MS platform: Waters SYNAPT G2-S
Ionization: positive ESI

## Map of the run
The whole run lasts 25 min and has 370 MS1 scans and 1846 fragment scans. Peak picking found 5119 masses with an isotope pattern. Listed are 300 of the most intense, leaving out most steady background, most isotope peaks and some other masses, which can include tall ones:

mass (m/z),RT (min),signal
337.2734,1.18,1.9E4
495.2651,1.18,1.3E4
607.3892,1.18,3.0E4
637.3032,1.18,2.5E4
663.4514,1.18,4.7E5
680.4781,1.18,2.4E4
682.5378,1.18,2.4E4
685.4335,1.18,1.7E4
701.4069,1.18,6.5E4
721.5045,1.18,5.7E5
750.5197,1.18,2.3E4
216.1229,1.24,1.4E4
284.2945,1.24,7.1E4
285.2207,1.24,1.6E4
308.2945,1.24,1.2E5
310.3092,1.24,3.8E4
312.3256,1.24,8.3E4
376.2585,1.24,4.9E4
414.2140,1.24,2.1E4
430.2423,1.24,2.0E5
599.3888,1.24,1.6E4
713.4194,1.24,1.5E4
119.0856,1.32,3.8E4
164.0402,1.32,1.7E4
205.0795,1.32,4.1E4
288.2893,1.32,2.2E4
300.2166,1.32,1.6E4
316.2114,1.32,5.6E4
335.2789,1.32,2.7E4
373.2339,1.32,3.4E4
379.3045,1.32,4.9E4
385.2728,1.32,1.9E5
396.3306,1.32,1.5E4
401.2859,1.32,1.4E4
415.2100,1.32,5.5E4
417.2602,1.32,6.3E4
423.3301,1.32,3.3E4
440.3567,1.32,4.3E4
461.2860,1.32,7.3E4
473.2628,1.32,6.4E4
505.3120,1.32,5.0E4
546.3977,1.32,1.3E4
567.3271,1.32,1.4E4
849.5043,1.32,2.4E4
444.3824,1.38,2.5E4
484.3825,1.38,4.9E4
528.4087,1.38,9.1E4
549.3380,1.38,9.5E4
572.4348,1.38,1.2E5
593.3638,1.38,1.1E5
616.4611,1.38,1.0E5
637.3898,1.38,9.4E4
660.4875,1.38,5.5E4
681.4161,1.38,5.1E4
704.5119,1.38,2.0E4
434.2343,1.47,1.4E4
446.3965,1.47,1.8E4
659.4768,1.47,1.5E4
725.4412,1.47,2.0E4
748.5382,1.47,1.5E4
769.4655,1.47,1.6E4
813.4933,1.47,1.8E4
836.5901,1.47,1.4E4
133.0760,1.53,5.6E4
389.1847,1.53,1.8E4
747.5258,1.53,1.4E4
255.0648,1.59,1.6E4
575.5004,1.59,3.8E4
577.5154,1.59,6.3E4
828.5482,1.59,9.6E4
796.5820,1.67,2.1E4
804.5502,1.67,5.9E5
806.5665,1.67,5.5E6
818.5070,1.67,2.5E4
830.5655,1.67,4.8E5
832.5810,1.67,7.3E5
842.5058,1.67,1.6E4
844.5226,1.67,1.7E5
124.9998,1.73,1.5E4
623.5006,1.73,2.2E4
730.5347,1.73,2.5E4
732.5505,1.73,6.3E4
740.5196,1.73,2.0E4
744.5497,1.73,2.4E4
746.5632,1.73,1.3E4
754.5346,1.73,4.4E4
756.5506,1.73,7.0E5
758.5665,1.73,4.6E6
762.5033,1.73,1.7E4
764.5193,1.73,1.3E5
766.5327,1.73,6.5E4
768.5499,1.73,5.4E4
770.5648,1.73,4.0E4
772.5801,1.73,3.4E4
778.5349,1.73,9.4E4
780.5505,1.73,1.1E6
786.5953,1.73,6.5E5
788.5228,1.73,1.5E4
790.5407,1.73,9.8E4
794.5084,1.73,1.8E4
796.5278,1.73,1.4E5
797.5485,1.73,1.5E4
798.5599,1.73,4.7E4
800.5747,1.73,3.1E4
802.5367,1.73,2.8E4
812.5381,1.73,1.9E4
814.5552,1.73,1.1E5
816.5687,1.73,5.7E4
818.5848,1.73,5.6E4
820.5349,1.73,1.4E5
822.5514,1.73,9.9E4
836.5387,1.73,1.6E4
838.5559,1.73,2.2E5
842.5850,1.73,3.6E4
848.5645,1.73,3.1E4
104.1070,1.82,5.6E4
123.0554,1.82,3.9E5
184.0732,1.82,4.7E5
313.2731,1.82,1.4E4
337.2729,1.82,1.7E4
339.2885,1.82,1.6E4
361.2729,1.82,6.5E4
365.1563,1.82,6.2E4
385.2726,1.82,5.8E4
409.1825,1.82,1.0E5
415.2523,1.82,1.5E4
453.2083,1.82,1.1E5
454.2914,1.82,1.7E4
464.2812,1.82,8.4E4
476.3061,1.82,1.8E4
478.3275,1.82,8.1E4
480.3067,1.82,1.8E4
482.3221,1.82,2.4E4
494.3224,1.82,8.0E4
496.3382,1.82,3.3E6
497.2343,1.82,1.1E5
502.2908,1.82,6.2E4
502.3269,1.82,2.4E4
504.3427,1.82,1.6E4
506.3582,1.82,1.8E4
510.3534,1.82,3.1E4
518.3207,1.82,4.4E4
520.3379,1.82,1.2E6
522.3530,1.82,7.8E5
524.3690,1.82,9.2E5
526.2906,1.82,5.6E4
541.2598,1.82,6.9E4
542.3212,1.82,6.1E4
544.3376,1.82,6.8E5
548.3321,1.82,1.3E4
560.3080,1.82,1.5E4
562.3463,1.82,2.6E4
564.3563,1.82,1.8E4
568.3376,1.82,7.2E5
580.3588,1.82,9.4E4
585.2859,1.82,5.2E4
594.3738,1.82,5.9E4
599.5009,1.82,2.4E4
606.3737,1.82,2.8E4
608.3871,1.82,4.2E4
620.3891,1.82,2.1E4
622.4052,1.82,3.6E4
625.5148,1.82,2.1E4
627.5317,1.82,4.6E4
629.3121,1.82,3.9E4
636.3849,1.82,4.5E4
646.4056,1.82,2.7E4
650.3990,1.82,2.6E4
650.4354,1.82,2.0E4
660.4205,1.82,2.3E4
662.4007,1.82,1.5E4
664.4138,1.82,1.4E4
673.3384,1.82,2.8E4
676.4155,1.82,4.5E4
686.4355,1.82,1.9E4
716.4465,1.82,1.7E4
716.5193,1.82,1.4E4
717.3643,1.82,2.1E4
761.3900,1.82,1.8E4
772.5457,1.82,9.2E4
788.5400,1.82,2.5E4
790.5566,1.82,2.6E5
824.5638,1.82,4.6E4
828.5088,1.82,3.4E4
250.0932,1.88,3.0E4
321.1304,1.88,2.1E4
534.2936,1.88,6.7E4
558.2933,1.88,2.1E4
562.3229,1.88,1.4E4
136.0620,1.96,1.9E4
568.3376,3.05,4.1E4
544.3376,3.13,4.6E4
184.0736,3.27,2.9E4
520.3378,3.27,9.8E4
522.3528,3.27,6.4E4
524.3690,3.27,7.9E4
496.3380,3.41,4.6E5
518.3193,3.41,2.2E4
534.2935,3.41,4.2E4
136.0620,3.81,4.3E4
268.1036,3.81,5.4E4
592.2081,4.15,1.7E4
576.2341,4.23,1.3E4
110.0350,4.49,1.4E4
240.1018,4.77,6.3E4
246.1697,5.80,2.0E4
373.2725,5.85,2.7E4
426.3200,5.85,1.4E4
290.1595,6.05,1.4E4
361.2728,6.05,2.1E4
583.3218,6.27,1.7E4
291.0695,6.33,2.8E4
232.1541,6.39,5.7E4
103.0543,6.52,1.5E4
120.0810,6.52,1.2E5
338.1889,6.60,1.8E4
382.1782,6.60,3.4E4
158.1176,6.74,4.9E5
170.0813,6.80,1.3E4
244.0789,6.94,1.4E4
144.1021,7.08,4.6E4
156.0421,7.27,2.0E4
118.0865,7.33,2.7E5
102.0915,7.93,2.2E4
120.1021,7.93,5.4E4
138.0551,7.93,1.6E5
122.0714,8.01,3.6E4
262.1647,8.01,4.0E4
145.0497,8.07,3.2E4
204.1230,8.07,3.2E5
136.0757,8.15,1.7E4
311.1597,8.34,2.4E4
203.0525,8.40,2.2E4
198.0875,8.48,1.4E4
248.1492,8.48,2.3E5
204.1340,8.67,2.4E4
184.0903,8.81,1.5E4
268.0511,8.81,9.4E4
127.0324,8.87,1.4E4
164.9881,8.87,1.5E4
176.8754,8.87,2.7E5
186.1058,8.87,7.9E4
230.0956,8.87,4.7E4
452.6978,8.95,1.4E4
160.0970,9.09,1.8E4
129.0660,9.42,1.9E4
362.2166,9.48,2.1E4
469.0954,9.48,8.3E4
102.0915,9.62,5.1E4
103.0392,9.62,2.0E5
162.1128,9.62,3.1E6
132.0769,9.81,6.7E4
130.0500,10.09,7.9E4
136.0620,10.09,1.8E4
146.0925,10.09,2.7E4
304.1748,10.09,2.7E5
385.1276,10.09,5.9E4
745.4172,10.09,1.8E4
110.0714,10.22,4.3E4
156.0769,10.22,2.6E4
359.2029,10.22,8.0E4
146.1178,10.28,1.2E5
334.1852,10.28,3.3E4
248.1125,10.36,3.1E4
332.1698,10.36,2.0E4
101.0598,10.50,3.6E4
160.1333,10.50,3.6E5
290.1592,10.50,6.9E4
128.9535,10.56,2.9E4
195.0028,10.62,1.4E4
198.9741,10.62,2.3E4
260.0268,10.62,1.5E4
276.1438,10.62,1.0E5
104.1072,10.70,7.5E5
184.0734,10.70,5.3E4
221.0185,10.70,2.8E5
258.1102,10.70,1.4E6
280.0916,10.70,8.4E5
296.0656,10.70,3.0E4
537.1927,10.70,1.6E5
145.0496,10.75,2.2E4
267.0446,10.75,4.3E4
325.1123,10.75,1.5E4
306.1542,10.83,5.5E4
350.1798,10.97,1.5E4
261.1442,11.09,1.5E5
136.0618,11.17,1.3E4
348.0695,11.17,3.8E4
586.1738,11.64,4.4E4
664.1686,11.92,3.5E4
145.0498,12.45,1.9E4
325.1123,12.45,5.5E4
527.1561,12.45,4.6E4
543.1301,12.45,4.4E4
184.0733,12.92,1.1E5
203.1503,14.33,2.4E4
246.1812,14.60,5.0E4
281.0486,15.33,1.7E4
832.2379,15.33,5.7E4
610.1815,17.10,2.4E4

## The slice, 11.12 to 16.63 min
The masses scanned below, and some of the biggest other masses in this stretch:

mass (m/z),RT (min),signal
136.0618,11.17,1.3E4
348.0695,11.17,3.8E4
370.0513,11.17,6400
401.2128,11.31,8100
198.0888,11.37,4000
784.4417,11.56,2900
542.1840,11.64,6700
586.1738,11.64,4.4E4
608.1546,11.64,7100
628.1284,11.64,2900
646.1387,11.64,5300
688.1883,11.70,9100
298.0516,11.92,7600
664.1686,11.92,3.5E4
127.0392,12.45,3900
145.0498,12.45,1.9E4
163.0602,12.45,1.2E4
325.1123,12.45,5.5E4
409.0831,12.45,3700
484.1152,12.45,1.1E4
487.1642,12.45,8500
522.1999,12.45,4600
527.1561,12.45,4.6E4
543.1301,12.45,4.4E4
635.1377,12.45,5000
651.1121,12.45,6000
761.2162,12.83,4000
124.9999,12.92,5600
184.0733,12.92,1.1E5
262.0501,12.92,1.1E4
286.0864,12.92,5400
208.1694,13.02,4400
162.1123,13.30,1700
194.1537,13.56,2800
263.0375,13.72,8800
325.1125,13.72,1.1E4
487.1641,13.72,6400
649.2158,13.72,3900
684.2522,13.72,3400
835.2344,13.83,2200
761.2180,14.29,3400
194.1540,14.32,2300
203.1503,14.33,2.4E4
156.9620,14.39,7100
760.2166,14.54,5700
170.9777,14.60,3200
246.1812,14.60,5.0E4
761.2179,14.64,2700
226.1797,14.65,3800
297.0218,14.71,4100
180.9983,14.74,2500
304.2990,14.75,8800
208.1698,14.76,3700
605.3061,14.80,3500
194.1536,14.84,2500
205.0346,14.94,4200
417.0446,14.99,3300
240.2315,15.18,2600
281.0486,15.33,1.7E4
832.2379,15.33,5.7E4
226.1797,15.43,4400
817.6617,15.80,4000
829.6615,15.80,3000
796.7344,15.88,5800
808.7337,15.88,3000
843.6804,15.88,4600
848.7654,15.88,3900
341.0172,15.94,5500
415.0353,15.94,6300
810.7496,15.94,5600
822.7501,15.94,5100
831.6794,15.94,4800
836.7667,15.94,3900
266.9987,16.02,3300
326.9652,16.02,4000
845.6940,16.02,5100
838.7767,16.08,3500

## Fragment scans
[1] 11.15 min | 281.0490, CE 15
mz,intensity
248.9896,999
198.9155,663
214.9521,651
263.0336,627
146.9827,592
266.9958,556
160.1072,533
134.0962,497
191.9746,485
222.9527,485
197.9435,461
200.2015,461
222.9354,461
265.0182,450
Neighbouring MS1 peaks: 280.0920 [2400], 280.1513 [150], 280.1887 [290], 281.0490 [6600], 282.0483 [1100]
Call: Unassigned.

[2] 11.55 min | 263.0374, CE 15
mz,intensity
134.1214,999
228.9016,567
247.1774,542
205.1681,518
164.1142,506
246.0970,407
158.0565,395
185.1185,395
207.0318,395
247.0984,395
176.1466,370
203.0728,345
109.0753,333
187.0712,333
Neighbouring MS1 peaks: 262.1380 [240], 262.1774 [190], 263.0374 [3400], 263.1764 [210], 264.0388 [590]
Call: No confident match or formula.

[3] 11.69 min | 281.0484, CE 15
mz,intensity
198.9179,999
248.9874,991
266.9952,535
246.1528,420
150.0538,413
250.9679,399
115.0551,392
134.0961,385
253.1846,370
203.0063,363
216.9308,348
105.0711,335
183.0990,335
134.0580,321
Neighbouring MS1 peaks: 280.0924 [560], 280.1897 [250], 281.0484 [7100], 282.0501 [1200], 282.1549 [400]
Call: Fragments with one fitting formula: 115.0551 C9H7+, 105.0711 C8H9+.

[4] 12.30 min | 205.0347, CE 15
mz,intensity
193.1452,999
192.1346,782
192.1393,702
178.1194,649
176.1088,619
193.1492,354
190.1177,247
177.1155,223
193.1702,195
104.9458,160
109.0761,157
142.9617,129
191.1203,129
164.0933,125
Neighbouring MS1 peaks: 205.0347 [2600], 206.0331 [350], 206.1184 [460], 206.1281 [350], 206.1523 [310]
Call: Unassigned.

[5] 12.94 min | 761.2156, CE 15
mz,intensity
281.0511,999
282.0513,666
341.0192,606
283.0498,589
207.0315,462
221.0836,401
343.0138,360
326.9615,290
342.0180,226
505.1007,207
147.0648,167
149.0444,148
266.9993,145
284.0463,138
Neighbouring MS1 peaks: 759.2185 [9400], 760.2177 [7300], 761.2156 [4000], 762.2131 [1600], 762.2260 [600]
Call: Reads as siloxane background ion. A better scan would help confirm this. Confidence 0.93.

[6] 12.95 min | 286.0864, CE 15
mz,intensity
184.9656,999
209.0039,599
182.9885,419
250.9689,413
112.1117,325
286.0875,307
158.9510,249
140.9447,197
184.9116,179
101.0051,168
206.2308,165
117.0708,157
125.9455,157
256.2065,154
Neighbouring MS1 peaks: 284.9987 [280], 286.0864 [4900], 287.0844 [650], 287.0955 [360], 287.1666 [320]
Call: Fragments with one fitting formula: 117.0708 C9H9+, 112.1117 C7H14N+.

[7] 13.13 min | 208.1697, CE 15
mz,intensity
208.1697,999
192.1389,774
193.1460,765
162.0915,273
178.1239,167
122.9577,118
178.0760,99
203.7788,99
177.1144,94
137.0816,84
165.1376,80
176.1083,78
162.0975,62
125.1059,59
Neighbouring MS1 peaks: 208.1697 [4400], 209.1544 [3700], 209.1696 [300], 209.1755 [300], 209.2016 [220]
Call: Likely formula C13H21NO ([M+H]+, ion C13H22NO+). A better scan would help confirm this. Confidence 0.75.
Fragment ions: 208.1697 precursor; 193.1460 C12H19NO+•; 192.1389 C12H18NO+ (loss of CH4); 178.1239 C11H16NO+ (loss of C2H6)

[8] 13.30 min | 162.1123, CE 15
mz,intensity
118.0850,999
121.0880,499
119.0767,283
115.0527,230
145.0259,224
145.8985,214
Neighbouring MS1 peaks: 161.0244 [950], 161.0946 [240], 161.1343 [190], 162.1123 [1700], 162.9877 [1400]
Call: Ion formula probably C7H16NO3+. This ion alone may not settle the call. Much of the strong signal is not assigned to this ion. The spectrum may be mixed.

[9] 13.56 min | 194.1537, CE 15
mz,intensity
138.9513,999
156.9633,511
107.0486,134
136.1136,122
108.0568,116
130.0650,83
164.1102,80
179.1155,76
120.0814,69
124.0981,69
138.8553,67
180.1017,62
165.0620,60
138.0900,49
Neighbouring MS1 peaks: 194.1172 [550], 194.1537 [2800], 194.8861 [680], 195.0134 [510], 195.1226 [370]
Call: Fragments with one fitting formula: 120.0814 C8H10N+.

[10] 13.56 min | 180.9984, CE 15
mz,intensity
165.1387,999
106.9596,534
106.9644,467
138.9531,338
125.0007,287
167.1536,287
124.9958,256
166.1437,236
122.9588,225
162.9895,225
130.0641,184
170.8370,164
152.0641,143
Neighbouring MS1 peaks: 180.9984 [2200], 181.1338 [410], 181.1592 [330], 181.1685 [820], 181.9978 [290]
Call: Losses from the precursor: C3H6 to 138.9531. The spectrum may be mixed.

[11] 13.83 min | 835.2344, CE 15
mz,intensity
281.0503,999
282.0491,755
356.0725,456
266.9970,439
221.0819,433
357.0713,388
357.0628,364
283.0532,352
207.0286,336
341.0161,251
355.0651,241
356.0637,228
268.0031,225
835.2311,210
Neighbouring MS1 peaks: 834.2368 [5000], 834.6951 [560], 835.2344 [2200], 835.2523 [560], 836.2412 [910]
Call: Reads as siloxane background ion. A better scan would help confirm this. Confidence 0.93. The spectrum may be mixed.

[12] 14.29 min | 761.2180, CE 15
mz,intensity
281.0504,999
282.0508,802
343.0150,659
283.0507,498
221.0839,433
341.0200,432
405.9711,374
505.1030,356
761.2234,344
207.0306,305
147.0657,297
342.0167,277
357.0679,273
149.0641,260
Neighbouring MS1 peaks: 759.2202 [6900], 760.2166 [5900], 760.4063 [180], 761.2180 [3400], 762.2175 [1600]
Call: Reads as siloxane background ion. A better scan would help confirm this. Confidence 0.93.

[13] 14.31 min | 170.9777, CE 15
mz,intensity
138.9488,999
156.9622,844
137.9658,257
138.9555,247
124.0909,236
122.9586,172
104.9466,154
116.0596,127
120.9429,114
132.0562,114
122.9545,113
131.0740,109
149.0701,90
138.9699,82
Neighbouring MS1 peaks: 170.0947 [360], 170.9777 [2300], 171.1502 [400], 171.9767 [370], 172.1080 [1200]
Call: Reads as inorganic or metal-containing ion. Confidence 0.80. The spectrum may be mixed.

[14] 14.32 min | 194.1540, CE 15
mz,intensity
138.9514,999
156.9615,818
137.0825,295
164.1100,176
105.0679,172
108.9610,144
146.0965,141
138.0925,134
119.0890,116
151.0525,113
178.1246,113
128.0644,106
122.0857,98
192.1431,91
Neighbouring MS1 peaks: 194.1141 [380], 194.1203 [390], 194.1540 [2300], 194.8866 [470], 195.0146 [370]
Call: Losses from the precursor: C4H8 to 138.0925. Fragments with one fitting formula: 138.0925 C8H12NO+.

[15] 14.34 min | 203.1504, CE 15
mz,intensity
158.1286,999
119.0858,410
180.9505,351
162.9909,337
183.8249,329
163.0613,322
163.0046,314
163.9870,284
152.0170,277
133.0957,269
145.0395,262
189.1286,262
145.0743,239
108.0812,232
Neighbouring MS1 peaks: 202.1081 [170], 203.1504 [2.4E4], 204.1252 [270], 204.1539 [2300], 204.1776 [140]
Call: Fragments with one fitting formula: 158.1286 C7H16N3O+, 108.0812 C7H10N+.

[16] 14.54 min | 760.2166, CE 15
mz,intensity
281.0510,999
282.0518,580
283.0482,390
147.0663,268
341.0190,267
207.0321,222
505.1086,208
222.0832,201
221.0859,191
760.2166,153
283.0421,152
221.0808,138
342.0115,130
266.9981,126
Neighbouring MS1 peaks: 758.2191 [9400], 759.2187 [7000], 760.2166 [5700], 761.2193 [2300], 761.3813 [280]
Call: Reads as siloxane background ion. Confidence 0.95.

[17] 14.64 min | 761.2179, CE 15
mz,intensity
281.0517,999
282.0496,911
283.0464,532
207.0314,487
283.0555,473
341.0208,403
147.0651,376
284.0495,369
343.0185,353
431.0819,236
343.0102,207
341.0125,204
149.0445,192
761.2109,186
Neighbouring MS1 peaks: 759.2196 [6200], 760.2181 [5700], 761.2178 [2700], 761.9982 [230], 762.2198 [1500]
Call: Reads as siloxane background ion. Confidence 0.95.

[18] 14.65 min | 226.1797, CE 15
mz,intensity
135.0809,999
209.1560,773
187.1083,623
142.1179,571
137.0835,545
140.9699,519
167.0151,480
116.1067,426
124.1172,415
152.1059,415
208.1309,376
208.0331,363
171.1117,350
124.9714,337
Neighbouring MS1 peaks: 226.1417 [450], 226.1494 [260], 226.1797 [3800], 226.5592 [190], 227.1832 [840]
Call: Ion formula probably C13H24NO2+. Much of the strong signal is not assigned to this ion.

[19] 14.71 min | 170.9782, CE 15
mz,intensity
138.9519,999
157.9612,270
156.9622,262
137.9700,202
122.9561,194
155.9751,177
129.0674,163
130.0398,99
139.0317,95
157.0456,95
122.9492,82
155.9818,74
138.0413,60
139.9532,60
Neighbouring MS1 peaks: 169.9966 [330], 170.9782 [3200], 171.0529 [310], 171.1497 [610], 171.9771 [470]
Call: Reads as inorganic or metal-containing ion. Confidence 0.80.

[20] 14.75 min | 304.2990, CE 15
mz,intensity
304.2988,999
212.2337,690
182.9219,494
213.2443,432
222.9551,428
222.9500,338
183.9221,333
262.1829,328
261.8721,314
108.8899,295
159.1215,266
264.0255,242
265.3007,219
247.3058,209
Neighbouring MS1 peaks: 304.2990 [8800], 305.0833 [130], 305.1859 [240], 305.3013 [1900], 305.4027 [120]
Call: Ion formula probably C21H38N+. Much of the strong signal is not assigned to this ion.

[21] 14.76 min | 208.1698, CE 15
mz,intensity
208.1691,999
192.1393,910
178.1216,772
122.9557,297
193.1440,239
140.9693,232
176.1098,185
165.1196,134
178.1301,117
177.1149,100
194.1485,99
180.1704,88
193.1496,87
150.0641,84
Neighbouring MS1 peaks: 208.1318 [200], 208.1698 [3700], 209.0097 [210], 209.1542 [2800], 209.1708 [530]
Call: Ion formula probably C13H22NO+.

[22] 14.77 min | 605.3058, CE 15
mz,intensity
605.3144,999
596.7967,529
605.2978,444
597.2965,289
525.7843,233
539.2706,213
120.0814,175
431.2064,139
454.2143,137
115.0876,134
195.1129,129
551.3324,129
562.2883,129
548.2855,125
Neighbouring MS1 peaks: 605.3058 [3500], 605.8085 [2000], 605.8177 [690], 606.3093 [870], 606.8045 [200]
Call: Reads as multiply charged ion. This ion alone may not settle the call. Confidence 0.90. The spectrum may be mixed.

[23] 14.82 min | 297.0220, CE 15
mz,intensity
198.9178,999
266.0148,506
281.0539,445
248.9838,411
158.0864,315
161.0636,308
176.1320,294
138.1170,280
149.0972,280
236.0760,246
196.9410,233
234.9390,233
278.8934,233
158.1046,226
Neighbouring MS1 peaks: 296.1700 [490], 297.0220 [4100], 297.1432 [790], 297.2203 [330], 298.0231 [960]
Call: No annotation.

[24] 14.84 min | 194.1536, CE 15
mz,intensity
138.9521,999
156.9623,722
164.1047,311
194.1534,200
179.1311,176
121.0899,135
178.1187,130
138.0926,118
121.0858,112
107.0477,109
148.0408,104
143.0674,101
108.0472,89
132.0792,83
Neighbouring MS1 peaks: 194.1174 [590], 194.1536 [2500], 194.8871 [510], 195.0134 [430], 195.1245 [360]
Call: Fragments with one fitting formula: 138.0926 C8H12NO+. The spectrum may be mixed.

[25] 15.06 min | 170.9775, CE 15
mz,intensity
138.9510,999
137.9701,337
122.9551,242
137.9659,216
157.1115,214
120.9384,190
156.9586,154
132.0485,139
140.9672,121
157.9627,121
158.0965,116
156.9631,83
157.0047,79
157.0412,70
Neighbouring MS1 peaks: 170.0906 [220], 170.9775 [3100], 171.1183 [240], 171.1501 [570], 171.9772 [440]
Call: Reads as inorganic or metal-containing ion. Confidence 0.80. The spectrum may be mixed.

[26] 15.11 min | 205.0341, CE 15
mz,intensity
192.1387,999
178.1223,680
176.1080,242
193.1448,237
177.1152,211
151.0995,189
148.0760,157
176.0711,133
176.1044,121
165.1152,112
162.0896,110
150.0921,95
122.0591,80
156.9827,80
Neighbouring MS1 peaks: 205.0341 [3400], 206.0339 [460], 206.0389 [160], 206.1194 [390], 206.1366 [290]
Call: Not annotated.

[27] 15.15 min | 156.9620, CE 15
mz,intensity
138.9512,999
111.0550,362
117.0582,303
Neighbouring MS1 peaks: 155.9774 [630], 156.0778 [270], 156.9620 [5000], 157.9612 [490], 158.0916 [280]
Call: Ion formula probably C2H5O4S2+. Confidence 0.61.
Fragment ions: 138.9512 C2H3O3S2+ (loss of H2O)

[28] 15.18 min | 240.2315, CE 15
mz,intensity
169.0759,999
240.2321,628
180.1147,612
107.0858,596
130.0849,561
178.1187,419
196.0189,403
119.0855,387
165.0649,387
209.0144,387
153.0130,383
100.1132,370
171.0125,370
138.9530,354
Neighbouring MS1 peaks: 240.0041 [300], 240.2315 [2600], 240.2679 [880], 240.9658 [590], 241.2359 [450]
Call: Fragments with one fitting formula: 100.1132 C6H14N+. The spectrum may be mixed.

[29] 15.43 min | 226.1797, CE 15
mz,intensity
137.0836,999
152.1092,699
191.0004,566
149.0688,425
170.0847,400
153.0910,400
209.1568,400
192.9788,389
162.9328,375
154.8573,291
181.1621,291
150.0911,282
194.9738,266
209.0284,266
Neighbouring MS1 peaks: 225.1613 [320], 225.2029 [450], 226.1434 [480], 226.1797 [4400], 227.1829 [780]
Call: Ion formula probably C13H24NO2+. Much of the strong signal is not assigned to this ion.

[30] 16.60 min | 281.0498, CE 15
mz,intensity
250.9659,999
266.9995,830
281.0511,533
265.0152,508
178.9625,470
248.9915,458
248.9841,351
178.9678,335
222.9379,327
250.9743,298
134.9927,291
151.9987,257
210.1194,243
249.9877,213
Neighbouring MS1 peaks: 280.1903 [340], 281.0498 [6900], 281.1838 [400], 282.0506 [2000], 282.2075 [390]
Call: Losses from the precursor: C6H10O4 to 134.9927.

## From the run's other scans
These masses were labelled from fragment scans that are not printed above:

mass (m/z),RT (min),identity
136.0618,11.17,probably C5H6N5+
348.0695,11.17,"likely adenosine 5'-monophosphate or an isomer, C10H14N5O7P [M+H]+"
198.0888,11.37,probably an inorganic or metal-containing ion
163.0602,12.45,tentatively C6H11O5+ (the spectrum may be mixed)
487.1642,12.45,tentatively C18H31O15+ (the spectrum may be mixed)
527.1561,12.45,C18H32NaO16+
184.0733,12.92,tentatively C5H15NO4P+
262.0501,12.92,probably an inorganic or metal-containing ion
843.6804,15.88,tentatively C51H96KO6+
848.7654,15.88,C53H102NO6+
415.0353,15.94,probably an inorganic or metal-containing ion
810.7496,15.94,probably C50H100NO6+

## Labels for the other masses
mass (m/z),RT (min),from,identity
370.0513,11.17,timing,probably [M+Na]+ of the molecule that gives 348.0695 (likely adenosine 5'-monophosphate or an isomer)
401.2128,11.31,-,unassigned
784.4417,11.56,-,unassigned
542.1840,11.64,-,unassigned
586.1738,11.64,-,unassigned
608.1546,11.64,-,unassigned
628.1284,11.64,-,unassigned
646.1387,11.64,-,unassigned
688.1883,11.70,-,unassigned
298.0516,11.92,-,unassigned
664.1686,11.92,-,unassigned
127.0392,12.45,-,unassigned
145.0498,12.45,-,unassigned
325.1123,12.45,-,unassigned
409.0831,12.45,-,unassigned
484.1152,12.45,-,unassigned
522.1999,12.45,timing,probably [M+NH4]+ of the molecule that gives 527.1561 (C18H32O16)
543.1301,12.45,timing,probably [M+K]+ of the molecule that gives 527.1561 (C18H32O16)
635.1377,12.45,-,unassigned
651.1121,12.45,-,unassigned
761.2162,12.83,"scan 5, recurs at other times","probably a siloxane background ion (perhaps background, or a peak's tail)"
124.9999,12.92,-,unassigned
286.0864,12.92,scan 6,unassigned
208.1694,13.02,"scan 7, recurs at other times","probably C13H21NO [M+H]+ (perhaps background, or a peak's tail)"
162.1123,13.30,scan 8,tentatively C7H16NO3+ (the spectrum may be mixed)
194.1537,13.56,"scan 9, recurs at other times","unassigned (perhaps background, or a peak's tail)"
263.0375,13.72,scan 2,unassigned
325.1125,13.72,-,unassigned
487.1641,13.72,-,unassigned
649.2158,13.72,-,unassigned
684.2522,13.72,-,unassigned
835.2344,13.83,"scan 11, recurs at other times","probably a siloxane background ion (perhaps background, or a peak's tail)"
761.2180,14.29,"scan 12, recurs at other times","probably a siloxane background ion (perhaps background, or a peak's tail)"
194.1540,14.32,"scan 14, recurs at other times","unassigned (perhaps background, or a peak's tail)"
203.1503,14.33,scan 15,unassigned
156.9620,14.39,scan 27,tentatively C2H5O4S2+
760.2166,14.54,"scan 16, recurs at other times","probably a siloxane background ion (perhaps background, or a peak's tail)"
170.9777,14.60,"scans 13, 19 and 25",probably an inorganic or metal-containing ion
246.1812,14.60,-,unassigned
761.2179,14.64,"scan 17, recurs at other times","probably a siloxane background ion (perhaps background, or a peak's tail)"
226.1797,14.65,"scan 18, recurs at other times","tentatively C13H24NO2+ (the spectrum may be mixed) (perhaps background, or a peak's tail)"
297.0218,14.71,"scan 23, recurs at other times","unassigned (perhaps background, or a peak's tail)"
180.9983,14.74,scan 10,unassigned
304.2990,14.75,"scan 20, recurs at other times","tentatively C21H38N+ (the spectrum may be mixed) (perhaps background, or a peak's tail)"
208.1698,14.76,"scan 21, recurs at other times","tentatively C13H22NO+ (perhaps background, or a peak's tail)"
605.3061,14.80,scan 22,probably a multiply charged ion
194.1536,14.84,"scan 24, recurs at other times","unassigned (perhaps background, or a peak's tail)"
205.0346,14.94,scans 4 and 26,unassigned
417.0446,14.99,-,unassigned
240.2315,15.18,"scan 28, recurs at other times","unassigned (perhaps background, or a peak's tail)"
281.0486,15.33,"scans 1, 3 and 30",unassigned
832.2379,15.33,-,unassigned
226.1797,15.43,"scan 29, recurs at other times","tentatively C13H24NO2+ (the spectrum may be mixed) (perhaps background, or a peak's tail)"
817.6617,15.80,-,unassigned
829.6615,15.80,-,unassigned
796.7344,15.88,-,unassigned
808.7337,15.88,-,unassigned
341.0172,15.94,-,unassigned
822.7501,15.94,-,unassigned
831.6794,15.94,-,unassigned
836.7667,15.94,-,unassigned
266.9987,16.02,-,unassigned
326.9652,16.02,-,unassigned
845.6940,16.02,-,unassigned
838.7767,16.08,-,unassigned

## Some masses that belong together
- At 11.17 min, 2 masses probably come from one molecule, likely adenosine 5'-monophosphate or an isomer (C10H14N5O7P): 348.0695 [M+H]+ and 370.0513 [M+Na]+.
- At 12.45 min, 3 masses probably come from one molecule, C18H32O16: 527.1561 [M+Na]+, 522.1999 [M+NH4]+ and 543.1301 [M+K]+.